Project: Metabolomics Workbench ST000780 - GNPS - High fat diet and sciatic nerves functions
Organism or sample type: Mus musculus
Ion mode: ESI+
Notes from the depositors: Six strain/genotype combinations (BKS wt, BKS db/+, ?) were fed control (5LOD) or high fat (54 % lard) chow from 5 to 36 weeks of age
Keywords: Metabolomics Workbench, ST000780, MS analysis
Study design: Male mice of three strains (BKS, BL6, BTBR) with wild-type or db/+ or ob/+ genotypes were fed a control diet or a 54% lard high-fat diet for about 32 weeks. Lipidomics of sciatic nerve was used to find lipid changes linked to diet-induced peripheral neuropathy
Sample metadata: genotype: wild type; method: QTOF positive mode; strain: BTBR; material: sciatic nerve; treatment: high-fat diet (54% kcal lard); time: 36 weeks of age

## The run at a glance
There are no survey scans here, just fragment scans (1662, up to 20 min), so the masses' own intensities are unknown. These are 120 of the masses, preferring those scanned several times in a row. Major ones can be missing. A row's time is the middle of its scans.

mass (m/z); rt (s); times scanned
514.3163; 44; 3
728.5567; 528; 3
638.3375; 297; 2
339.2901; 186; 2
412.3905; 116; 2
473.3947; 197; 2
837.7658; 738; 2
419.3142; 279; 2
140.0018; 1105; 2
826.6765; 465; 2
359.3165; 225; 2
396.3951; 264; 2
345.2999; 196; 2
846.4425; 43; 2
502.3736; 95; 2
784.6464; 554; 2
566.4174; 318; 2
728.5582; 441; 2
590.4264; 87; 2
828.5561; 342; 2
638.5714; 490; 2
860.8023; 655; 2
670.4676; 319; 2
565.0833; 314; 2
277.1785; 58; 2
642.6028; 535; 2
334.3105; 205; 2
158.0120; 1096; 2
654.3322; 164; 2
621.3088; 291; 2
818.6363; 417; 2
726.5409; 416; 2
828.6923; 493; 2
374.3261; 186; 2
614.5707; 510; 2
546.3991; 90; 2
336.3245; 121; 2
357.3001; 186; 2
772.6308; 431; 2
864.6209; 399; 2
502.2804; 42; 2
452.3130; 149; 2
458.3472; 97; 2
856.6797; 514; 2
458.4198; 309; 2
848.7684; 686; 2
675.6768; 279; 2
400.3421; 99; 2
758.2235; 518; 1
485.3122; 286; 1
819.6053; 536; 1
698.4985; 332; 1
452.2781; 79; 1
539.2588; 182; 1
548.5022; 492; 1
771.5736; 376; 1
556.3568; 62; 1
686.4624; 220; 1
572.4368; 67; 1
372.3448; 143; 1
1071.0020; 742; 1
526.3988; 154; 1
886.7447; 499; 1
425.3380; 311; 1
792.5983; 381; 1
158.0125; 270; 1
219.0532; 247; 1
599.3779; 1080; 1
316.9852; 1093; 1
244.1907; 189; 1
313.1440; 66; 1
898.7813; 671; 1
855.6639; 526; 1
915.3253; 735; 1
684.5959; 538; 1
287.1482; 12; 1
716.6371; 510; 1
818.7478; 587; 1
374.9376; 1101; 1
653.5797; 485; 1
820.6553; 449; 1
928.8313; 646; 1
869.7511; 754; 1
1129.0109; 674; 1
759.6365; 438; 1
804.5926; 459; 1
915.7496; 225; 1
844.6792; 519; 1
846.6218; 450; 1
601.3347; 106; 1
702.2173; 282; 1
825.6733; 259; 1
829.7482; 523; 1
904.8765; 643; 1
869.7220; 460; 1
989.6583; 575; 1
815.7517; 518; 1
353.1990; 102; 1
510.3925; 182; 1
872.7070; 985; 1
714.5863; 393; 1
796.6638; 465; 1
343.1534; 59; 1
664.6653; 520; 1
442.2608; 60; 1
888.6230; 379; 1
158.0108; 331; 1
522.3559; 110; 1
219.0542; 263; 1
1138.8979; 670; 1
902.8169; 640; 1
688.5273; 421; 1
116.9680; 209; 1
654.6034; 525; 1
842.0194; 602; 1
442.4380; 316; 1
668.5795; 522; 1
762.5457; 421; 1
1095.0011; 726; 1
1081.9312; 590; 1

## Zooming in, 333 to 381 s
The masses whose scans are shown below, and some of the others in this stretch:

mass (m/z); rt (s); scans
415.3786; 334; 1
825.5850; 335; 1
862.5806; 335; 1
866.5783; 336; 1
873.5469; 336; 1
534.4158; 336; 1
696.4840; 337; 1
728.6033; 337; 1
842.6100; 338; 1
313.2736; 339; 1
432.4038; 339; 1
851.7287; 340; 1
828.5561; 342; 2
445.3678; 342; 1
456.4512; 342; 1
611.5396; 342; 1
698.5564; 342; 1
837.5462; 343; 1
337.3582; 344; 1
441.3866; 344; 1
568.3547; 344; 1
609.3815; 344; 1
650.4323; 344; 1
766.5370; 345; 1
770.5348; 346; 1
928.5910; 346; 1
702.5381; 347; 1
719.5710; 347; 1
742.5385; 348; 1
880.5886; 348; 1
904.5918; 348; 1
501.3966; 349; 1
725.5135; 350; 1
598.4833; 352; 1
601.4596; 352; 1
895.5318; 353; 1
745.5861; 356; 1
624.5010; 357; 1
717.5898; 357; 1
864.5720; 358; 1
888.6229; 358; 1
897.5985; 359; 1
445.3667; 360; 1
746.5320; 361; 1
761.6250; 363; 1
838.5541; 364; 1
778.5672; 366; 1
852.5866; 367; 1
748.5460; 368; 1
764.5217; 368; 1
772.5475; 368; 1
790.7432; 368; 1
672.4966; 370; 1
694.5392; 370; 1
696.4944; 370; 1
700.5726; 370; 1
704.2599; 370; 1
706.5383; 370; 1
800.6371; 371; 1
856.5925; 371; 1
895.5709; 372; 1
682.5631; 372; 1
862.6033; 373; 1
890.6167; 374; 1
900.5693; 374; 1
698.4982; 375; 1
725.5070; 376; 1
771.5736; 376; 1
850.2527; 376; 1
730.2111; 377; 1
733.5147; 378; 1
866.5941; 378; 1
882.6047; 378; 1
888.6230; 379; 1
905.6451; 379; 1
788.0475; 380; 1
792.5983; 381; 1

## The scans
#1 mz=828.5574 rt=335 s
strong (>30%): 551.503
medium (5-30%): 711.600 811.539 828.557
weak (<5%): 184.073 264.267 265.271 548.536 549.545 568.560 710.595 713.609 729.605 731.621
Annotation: Lipid: PI 32:0 (C41H79O13P, [M+NH4]+). Only the total of carbons and double bonds is known.
Assigned peaks: 551.503 C35H67O4+; 811.539 C41H80O13P+ loss of NH3; 828.557 precursor

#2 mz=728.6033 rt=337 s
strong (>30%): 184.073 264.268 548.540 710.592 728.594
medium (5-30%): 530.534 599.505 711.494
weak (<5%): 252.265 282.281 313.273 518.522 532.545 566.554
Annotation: Fragments are those of a hexosylceramide. Mass fits HexCer 18:1;O2/18:0, C42H81NO8, as [M+H]+.
Assigned peaks: 264.268 C18H34N+; 548.540 C36H70NO2+; 566.554 C36H72NO3+; 599.505 C39H67O4+; 710.592 C42H80NO7+ loss of H2O

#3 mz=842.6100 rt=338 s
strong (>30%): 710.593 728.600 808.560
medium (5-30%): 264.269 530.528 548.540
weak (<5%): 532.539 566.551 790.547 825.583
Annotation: Best ion formula, uncertain: C42H88N3O11S+. Another ion of the same compound would help confirm this.
Assigned peaks: 264.269 C18H34N+; 530.528 C31H68N3O3+; 548.540 C36H70NO2+; 566.551 C36H72NO3+; 710.593 C37H80N3O9+; 728.600 C41H82N3O5S+

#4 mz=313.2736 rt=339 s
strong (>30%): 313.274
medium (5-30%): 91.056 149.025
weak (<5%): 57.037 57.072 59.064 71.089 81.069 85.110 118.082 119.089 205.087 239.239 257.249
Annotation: Best ion formula, uncertain: C19H37O3+. The call may need more than this one scan.

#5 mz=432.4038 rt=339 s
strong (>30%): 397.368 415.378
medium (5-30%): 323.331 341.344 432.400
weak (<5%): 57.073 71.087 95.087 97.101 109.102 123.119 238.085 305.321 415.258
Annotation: A weak lead: MG 22:0, C25H50O4, [M+NH4]+.
Assigned peaks: 323.331 C22H43O+; 341.344 C22H45O2+ loss of C3H9NO2; 397.368 C25H49O3+ loss of H2O + NH3; 415.378 C25H51O4+ loss of NH3

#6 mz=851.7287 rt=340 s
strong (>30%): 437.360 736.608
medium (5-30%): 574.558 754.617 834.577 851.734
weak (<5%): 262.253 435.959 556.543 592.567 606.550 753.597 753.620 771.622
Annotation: Elutes with scan 5, and the two masses fit one molecule, C25H50O4, as [M+NH4]+ there and [2M+Na]+ here. A weak lead: MG 22:0, C25H50O4, [2M+Na]+. Another ion of the same compound would help confirm this.

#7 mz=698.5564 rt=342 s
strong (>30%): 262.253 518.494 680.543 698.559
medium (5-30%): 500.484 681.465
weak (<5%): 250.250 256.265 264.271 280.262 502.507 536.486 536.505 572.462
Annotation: A weak lead: HexCer 34:2;O2, C40H75NO8, [M+H]+.
Assigned peaks: 262.253 C18H32N+; 500.484 C34H62NO+; 518.494 C34H64NO2+; 680.543 C40H74NO7+ loss of H2O; 698.559 precursor

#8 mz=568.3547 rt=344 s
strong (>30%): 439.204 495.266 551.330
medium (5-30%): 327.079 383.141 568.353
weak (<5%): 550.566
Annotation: Ion C34H51NO4P+, likely [M+NH4]+ of C34H47O4P; structure open.
Candidates for C34H47O4P [M+NH4]+, with the chance of each: bis(2,4-ditert-butylphenyl) phenyl phosphate, CC(C)(C)c1ccc(OP(=O)(Oc2ccccc2)Oc2ccc(C(C)(C)C)cc2C(C)(C)C)c(C(C)(C)C)c1 0.22; CC(C)(C)c1ccc(OP(=O)(Oc2ccc(C(C)(C)C)cc2)Oc2ccc(C(C)(C)C)cc2C(C)(C)C)cc1 (in silico) 0.12; none of these 0.66
Assigned peaks: 327.079 C18H16O4P+; 383.141 C22H24O4P+; 439.204 C26H32O4P+; 495.266 C30H40O4P+ loss of C4H11N; 551.330 C34H48O4P+ loss of NH3; 568.353 precursor

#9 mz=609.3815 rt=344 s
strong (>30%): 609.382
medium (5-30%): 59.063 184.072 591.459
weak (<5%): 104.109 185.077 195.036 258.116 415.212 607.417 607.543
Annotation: Best ion formula, uncertain: C36H54N2O4P+. Another ion of the same compound would help confirm this.

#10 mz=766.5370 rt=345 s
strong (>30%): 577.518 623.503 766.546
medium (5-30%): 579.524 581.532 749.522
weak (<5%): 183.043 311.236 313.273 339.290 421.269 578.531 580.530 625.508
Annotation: Best ion formula, uncertain: C43H77NO8P+.
Assigned peaks: 577.518 C37H69O4+; 581.532 C40H69O2+; 766.546 precursor

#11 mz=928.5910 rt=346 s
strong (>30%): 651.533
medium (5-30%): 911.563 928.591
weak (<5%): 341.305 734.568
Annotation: A weak lead: PI 40:6, C49H83O13P, [M+NH4]+.
Assigned peaks: 911.563 C49H84O13P+ loss of NH3; 928.591 precursor

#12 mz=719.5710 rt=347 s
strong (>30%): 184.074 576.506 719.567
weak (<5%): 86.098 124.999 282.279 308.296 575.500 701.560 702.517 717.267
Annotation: Best ion formula, uncertain: C39H80N2O7P+.

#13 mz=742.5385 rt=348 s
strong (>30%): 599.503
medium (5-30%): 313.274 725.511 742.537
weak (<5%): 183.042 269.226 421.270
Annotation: Tentatively CCCCCC=CCC=CCC=CCC=CCCCC(=O)OC(COC(=O)CCCCCCCCCCCCCCC)COP(=O)(O)OCC or a related isomer (C41H73O8P, [M+NH4]+). Class: Glycerophospholipids.
Assigned peaks: 313.274 C19H37O3+; 599.503 C39H67O4+; 725.511 C41H74O8P+ loss of NH3; 742.537 precursor

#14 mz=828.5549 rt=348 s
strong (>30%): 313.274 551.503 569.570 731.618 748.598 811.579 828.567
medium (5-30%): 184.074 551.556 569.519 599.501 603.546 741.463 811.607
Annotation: Formula only (level 4): ion C41H83NO13P+; adduct uncertain.
Assigned peaks: 184.074 C5H15NO4P+; 313.274 C19H37O3+; 551.503 C35H67O4+; 551.556 C40H71+; 599.501 C39H67O4+; 603.546 C36H76O4P+; 748.598 C41H82NO10+ loss of HPO3; 828.567 precursor

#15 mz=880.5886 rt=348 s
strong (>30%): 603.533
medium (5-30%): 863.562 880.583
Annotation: Ion C45H87NO13P+, likely [M+NH4]+ of C45H83O13P; structure open. Class: Glycerophospholipids.
Assigned peaks: 603.533 C39H71O4+; 863.562 C45H84O13P+ loss of NH3; 880.583 precursor

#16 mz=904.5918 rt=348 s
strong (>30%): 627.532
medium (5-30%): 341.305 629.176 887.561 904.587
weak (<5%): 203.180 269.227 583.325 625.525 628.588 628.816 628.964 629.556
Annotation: Lipid: PI 38:4 (C47H83O13P, [M+NH4]+). Only the total of carbons and double bonds is known.
Assigned peaks: 341.305 C21H41O3+; 627.532 C41H71O4+; 887.561 C47H84O13P+ loss of NH3; 904.587 precursor

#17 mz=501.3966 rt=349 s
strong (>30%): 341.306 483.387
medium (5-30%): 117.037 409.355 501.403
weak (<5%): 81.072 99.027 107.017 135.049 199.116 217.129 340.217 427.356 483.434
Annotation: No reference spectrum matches. Tentative formulas, best first: C29H57O4S+, score 0.67. If right, neutral C29H56O4S, [M+H]+. If C29H57O4S+: fragments: 483.387 C29H55O3S+, 341.306 C21H41O3+, 199.116 C11H19OS+, 117.037 C5H9OS+. Mass differences fit H2O to 483.387.

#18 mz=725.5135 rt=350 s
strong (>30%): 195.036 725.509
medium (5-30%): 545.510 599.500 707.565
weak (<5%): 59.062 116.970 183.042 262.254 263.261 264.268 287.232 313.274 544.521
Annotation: Comes out with scan 13, and together they fit one molecule, C41H73O8P, as [M+NH4]+ there and [M+H]+ here. The ion is then C41H74O8P+.
Candidates for C41H73O8P [M+H]+, with the chance of each: CCCCCC=CCC=CCC=CCC=CCCCC(=O)OC(COC(=O)CCCCCCCCCCCCCCC)COP(=O)(O)OCC 0.46; CCCCCC=CCC=CCCCCCCCC(=O)OCC(COP(=O)(O)OCC)OC(=O)CCCCCCCC=CCC=CCCCCC 0.11; none of these 0.43
Assigned peaks: 313.274 C19H37O3+; 545.510 C40H65+; 725.509 precursor

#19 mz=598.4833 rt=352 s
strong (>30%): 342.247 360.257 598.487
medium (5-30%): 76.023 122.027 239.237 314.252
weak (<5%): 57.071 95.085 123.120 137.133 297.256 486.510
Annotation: Best ion formula, uncertain: C35H68NO4S+. Class: Carboxylic acids and derivatives.
Candidates for C35H67NO4S [M+H]+, with the chance of each: 2-[di(hexadecanoyl)amino]-3-sulfanylpropanoic acid, CCCCCCCCCCCCCCCC(=O)N(C(=O)CCCCCCCCCCCCCCC)C(CS)C(=O)O 0.24; 2-(hexadecanoylamino)-3-hexadecanoylsulfanylpropanoic acid, CCCCCCCCCCCCCCCC(=O)NC(CSC(=O)CCCCCCCCCCCCCCC)C(=O)O 0.13; none of these 0.63
Assigned peaks: 76.023 C2H6NS+; 122.027 C3H8NO2S+; 239.237 C16H31O+; 314.252 C18H36NOS+; 342.247 C19H36NO2S+; 360.257 C19H38NO3S+; 598.487 precursor

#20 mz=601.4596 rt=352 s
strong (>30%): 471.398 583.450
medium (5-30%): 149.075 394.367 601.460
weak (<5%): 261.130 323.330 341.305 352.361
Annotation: Ion C33H65N2O5S+, likely [M+H]+ of C33H64N2O5S; structure open. Class: Fatty Acyls.
Candidates for C33H64N2O5S [M+H]+, with the chance of each: CCCCCCCCCCCCCCCCCCCCCC(=O)SCCNC(=O)CCNC(=O)C(O)C(C)(C)CO (in silico) 0.19; none of these 0.81
Assigned peaks: 149.075 C5H13N2OS+; 394.367 C25H48NO2+; 583.450 C33H63N2O4S+ loss of H2O; 601.460 precursor

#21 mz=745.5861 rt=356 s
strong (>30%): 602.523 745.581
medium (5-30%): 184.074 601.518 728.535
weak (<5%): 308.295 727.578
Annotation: Best ion formula, uncertain: C41H82N2O7P+.

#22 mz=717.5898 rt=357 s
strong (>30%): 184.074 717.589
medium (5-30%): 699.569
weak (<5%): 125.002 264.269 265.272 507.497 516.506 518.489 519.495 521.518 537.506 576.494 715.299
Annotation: Fragments are those of a sphingomyelin. Mass fits SM 35:1;O2, C40H81N2O6P, as [M+H]+.
Assigned peaks: 184.074 C5H15NO4P+; 264.269 C18H34N+; 519.495 C38H63+; 537.506 C38H65O+; 717.589 precursor

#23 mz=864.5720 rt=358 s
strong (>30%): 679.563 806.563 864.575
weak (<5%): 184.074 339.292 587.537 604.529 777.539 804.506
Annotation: [M+H]+ of PS 42:6, C48H82NO10P (rule-based lipid annotation).

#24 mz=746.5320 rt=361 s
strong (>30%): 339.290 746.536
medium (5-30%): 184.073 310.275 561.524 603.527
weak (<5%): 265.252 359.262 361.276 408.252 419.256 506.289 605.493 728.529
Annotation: A weak lead: PS O-34:2, C40H76NO9P, [M+H]+.
Assigned peaks: 184.073 C5H15NO4P+; 310.275 C19H36NO2+; 339.290 C21H39O3+; 506.289 C24H45NO8P+; 561.524 C37H69O3+; 746.536 precursor

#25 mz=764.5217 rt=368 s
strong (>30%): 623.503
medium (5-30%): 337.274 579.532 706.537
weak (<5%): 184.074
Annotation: [M+H]+ of PE 38:6, C43H74NO8P (rule-based lipid annotation). Sum composition; the individual chains are not resolved.
Assigned peaks: 337.274 C21H37O3+; 579.532 C37H71O4+; 623.503 C41H67O4+

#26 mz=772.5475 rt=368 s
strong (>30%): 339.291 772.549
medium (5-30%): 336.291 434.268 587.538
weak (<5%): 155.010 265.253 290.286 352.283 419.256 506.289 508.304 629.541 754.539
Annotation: A weak lead: PS O-36:3, C42H78NO9P, [M+H]+.
Assigned peaks: 336.291 C21H38NO2+; 339.291 C21H39O3+; 434.268 C21H41NO6P+; 506.289 C24H45NO8P+; 587.538 C39H71O3+; 772.549 precursor

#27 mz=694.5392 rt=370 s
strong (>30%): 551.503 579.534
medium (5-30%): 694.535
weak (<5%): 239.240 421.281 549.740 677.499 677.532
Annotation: Likely 1,2-dipalmitoyl-glycero-3-phosphoethanol, CCCCCCCCCCCCCCCC(=O)OCC(COP(=O)(O)OCC)OC(=O)CCCCCCCCCCCCCCC or a close isomer (C37H73O8P, [M+NH4]+). Class: Glycerophospholipids.
Candidates for C37H73O8P [M+NH4]+, with the chance of each: 1,2-dipalmitoyl-glycero-3-phosphoethanol, CCCCCCCCCCCCCCCC(=O)OCC(COP(=O)(O)OCC)OC(=O)CCCCCCCCCCCCCCC 0.16; none of these 0.84
Assigned peaks: 551.503 C35H67O4+; 694.535 precursor

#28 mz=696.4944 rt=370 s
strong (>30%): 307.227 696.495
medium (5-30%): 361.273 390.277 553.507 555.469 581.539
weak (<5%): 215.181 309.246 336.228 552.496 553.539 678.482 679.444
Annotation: A weak lead: PE O-34:5, C39H70NO7P, [M+H]+.
Assigned peaks: 307.227 C19H31O3+; 336.228 C16H35NO4P+; 361.273 C23H37O3+; 390.277 C20H41NO4P+; 552.496 C34H66NO4+; 678.482 C39H69NO6P+ loss of H2O; 696.495 precursor

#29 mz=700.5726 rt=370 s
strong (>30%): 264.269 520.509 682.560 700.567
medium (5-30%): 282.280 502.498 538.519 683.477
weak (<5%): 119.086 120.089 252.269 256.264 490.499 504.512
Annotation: HexCer 18:1;O2/16:0, C40H77NO8, [M+H]+; hexosylceramide by its class-specific fragments. Double-bond positions are not determined.
Assigned peaks: 119.086 C9H11+; 252.269 C17H34N+; 264.269 C18H34N+; 282.280 C18H36NO+; 502.498 C34H64NO+; 504.512 C34H66NO+; 520.509 C34H66NO2+; 538.519 C34H68NO3+; 682.560 C40H76NO7+ loss of H2O; 700.567 precursor

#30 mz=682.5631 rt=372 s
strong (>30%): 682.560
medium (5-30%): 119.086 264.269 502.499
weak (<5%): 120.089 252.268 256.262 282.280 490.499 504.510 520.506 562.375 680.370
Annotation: Comes out with scan 29, and the two masses fit one molecule, C40H77NO8, as [M+H]+ there and [M+H-H2O]+ here. So this ion is probably C40H76NO7+.
Assigned peaks: 252.268 C17H34N+; 264.269 C18H34N+; 282.280 C18H36NO+; 490.499 C33H64NO+; 502.499 C34H64NO+; 520.506 C34H66NO2+; 682.560 precursor

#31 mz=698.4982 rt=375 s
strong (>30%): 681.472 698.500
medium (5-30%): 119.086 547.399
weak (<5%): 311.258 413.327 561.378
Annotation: Best ion formula, uncertain: C42H68NO7+.
Candidates for C42H64O7 [M+NH4]+, with the chance of each: CCCCCCCCCCCCCCCCCC(=O)OCC(O)C1OC(c2ccc(C)c(C)c2)OC2COC(c3ccc(C)c(C)c3)OC21 0.14; none of these 0.86
Assigned peaks: 119.086 C9H11+; 547.399 C33H55O6+; 681.472 C42H65O7+ loss of NH3; 698.500 precursor

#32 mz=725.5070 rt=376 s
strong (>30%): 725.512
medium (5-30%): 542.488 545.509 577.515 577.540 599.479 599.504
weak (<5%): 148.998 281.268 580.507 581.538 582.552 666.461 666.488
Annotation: Likely 1-palmitoyl-2-oleoyl-glycero-3-phosphoethanol, CCCCCCCCC=CCCCCCCCC(=O)OC(COC(=O)CCCCCCCCCCCCCCC)COP(=O)(O)OCC or a close isomer (C39H75O8P, [M+Na]+).
Candidates for C39H75O8P [M+Na]+, with the chance of each: 1-palmitoyl-2-oleoyl-glycero-3-phosphoethanol, CCCCCCCCC=CCCCCCCCC(=O)OC(COC(=O)CCCCCCCCCCCCCCC)COP(=O)(O)OCC 0.31; CCCCCCCCC=CCCCCCCCC(=O)OCC(COP(=O)(O)OCC)OC(=O)CCCCCCCCCCCCCCC 0.07; CCCCCCCCC=CCCCCCCCCCCCC(=O)OC(COC(=O)CCCCCCCCCCC)COP(=O)(O)OCC 0.05; CCCCCCCCC=CCCCCCCCCCC(=O)OC(COC(=O)CCCCCCCCCCCCC)COP(=O)(O)OCC 0.04; CCCCCC=CCCCCCCCCCCC(=O)OC(COC(=O)CCCCCCCCCCCCCCC)COP(=O)(O)OCC 0.04; none of these 0.49
Assigned peaks: 148.998 C2H7NaO4P+; 599.504 C37H68NaO4+; 725.512 precursor

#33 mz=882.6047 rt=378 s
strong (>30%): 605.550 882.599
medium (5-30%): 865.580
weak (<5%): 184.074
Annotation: Ion C45H89NO13P+, likely [M+NH4]+ of C45H85O13P; structure open. Class: Glycerophospholipids. A better scan would help confirm this.
Assigned peaks: 184.074 C5H15NO4P+; 605.550 C39H73O4+; 865.580 C45H86O13P+ loss of NH3; 882.599 precursor

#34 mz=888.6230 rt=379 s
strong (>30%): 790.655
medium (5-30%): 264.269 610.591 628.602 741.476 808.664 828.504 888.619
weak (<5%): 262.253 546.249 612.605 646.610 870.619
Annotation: A weak lead: SHexCer 42:3;O2, C48H89NO11S, [M+H]+.
Assigned peaks: 262.253 C18H32N+; 264.269 C18H34N+; 610.591 C42H76NO+; 628.602 C42H78NO2+; 790.655 C48H88NO7+ loss of H2O4S; 808.664 C48H90NO8+ loss of SO3; 888.619 precursor

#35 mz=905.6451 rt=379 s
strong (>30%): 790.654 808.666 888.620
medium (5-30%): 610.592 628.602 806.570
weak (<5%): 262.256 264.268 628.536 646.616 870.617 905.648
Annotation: Appears at about the same time as scan 34, and together they fit one molecule, C48H89NO11S, as [M+H]+ there and [M+NH4]+ here. A weak lead: SHexCer 42:3;O2, C48H89NO11S, [M+NH4]+.
Assigned peaks: 264.268 C18H34N+; 628.602 C42H78NO2+; 808.666 C48H90NO8+ loss of H3NO3S; 888.620 C48H90NO11S+ loss of NH3; 905.648 precursor

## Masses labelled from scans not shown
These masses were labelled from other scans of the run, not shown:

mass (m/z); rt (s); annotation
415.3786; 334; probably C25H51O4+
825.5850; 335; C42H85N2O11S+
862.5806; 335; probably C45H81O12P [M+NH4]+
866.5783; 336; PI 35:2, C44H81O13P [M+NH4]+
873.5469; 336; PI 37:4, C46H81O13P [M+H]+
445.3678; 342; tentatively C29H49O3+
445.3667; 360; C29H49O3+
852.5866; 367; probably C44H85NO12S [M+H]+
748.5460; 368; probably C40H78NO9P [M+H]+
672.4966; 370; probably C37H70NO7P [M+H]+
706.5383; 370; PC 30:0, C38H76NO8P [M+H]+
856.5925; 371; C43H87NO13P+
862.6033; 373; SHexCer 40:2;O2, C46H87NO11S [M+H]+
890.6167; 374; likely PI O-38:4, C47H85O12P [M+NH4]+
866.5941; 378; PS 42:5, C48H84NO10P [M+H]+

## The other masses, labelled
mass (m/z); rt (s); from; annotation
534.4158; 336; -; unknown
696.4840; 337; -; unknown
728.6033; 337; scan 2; HexCer 18:1;O2/18:0, C42H81NO8 [M+H]+
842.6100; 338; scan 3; tentatively C42H88N3O11S+
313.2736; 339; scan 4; tentatively C19H37O3+
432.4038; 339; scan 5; tentatively MG 22:0, C25H50O4 [M+NH4]+
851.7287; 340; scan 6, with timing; probably [2M+Na]+ of the molecule that gives 432.4038 (tentatively MG 22:0)
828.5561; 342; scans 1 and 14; PI 32:0, C41H79O13P [M+NH4]+
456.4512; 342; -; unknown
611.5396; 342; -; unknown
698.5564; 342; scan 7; tentatively HexCer 34:2;O2, C40H75NO8 [M+H]+
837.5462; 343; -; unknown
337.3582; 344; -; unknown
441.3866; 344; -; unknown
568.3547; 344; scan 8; probably C34H47O4P [M+NH4]+
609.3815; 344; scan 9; tentatively C36H54N2O4P+
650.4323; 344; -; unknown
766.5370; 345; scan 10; tentatively C43H77NO8P+
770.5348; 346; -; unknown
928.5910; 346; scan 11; tentatively PI 40:6, C49H83O13P [M+NH4]+
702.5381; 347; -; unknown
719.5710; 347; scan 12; tentatively C39H80N2O7P+
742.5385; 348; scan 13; tentatively CCCCCC=CCC=CCC=CCC=CCCCC(=O)OC(COC(=O)CCCCCCCCCCCCCCC)COP(=O)(O)OCC or an isomer, C41H73O8P [M+NH4]+
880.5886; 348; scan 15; probably C45H83O13P [M+NH4]+
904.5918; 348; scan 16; PI 38:4, C47H83O13P [M+NH4]+
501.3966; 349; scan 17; unknown
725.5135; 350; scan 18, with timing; probably [M+H]+ of the molecule that gives 742.5385 (C41H73O8P)
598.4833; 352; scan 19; tentatively C35H68NO4S+
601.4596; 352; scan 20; probably C33H64N2O5S [M+H]+
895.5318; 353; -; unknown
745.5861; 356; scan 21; tentatively C41H82N2O7P+
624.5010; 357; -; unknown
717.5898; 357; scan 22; SM 35:1;O2, C40H81N2O6P [M+H]+
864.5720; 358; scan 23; PS 42:6, C48H82NO10P [M+H]+
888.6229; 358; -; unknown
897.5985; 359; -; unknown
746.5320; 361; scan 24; tentatively PS O-34:2, C40H76NO9P [M+H]+
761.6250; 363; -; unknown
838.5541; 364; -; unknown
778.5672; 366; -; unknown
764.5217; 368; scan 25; PE 38:6, C43H74NO8P [M+H]+
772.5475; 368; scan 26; tentatively PS O-36:3, C42H78NO9P [M+H]+
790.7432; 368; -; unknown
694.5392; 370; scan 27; likely 1,2-dipalmitoyl-glycero-3-phosphoethanol or an isomer, C37H73O8P [M+NH4]+
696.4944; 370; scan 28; tentatively PE O-34:5, C39H70NO7P [M+H]+
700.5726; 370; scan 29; HexCer 18:1;O2/16:0, C40H77NO8 [M+H]+
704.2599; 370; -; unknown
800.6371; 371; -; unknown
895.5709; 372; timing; probably [M+Na]+ of the molecule that gives 890.6167 (likely PI O-38:4)
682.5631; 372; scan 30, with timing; probably [M+H-H2O]+ of the molecule that gives 700.5726 (HexCer 18:1;O2/16:0)
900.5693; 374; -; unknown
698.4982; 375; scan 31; tentatively C42H68NO7+
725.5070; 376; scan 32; likely 1-palmitoyl-2-oleoyl-glycero-3-phosphoethanol or an isomer, C39H75O8P [M+Na]+
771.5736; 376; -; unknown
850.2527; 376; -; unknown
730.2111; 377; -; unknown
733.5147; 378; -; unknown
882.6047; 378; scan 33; probably C45H85O13P [M+NH4]+
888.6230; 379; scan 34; tentatively SHexCer 42:3;O2, C48H89NO11S [M+H]+
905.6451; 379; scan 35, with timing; probably [M+NH4]+ of the molecule that gives 888.6230 (tentatively SHexCer 42:3;O2)
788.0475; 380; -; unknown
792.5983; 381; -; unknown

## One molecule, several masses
- At 339 s, 2 masses probably come from one molecule, tentatively MG 22:0 (C25H50O4): 432.4038 [M+NH4]+ and 851.7287 [2M+Na]+.
- At 348 s, 2 masses probably come from one molecule, tentatively CCCCCC=CCC=CCC=CCC=CCCCC(=O)OC(COC(=O)CCCCCCCCCCCCCCC)COP(=O)(O)OCC or an isomer (C41H73O8P): 742.5385 [M+NH4]+ and 725.5135 [M+H]+.
- At 370 s, 2 masses probably come from one molecule, HexCer 18:1;O2/16:0 (C40H77NO8): 700.5726 [M+H]+ and 682.5631 [M+H-H2O]+.
- At 374 s, 2 masses probably come from one molecule, likely PI O-38:4 (C47H85O12P): 890.6167 [M+NH4]+ and 895.5709 [M+Na]+.
- At 379 s, 2 masses probably come from one molecule, tentatively SHexCer 42:3;O2 (C48H89NO11S): 888.6230 [M+H]+ and 905.6451 [M+NH4]+.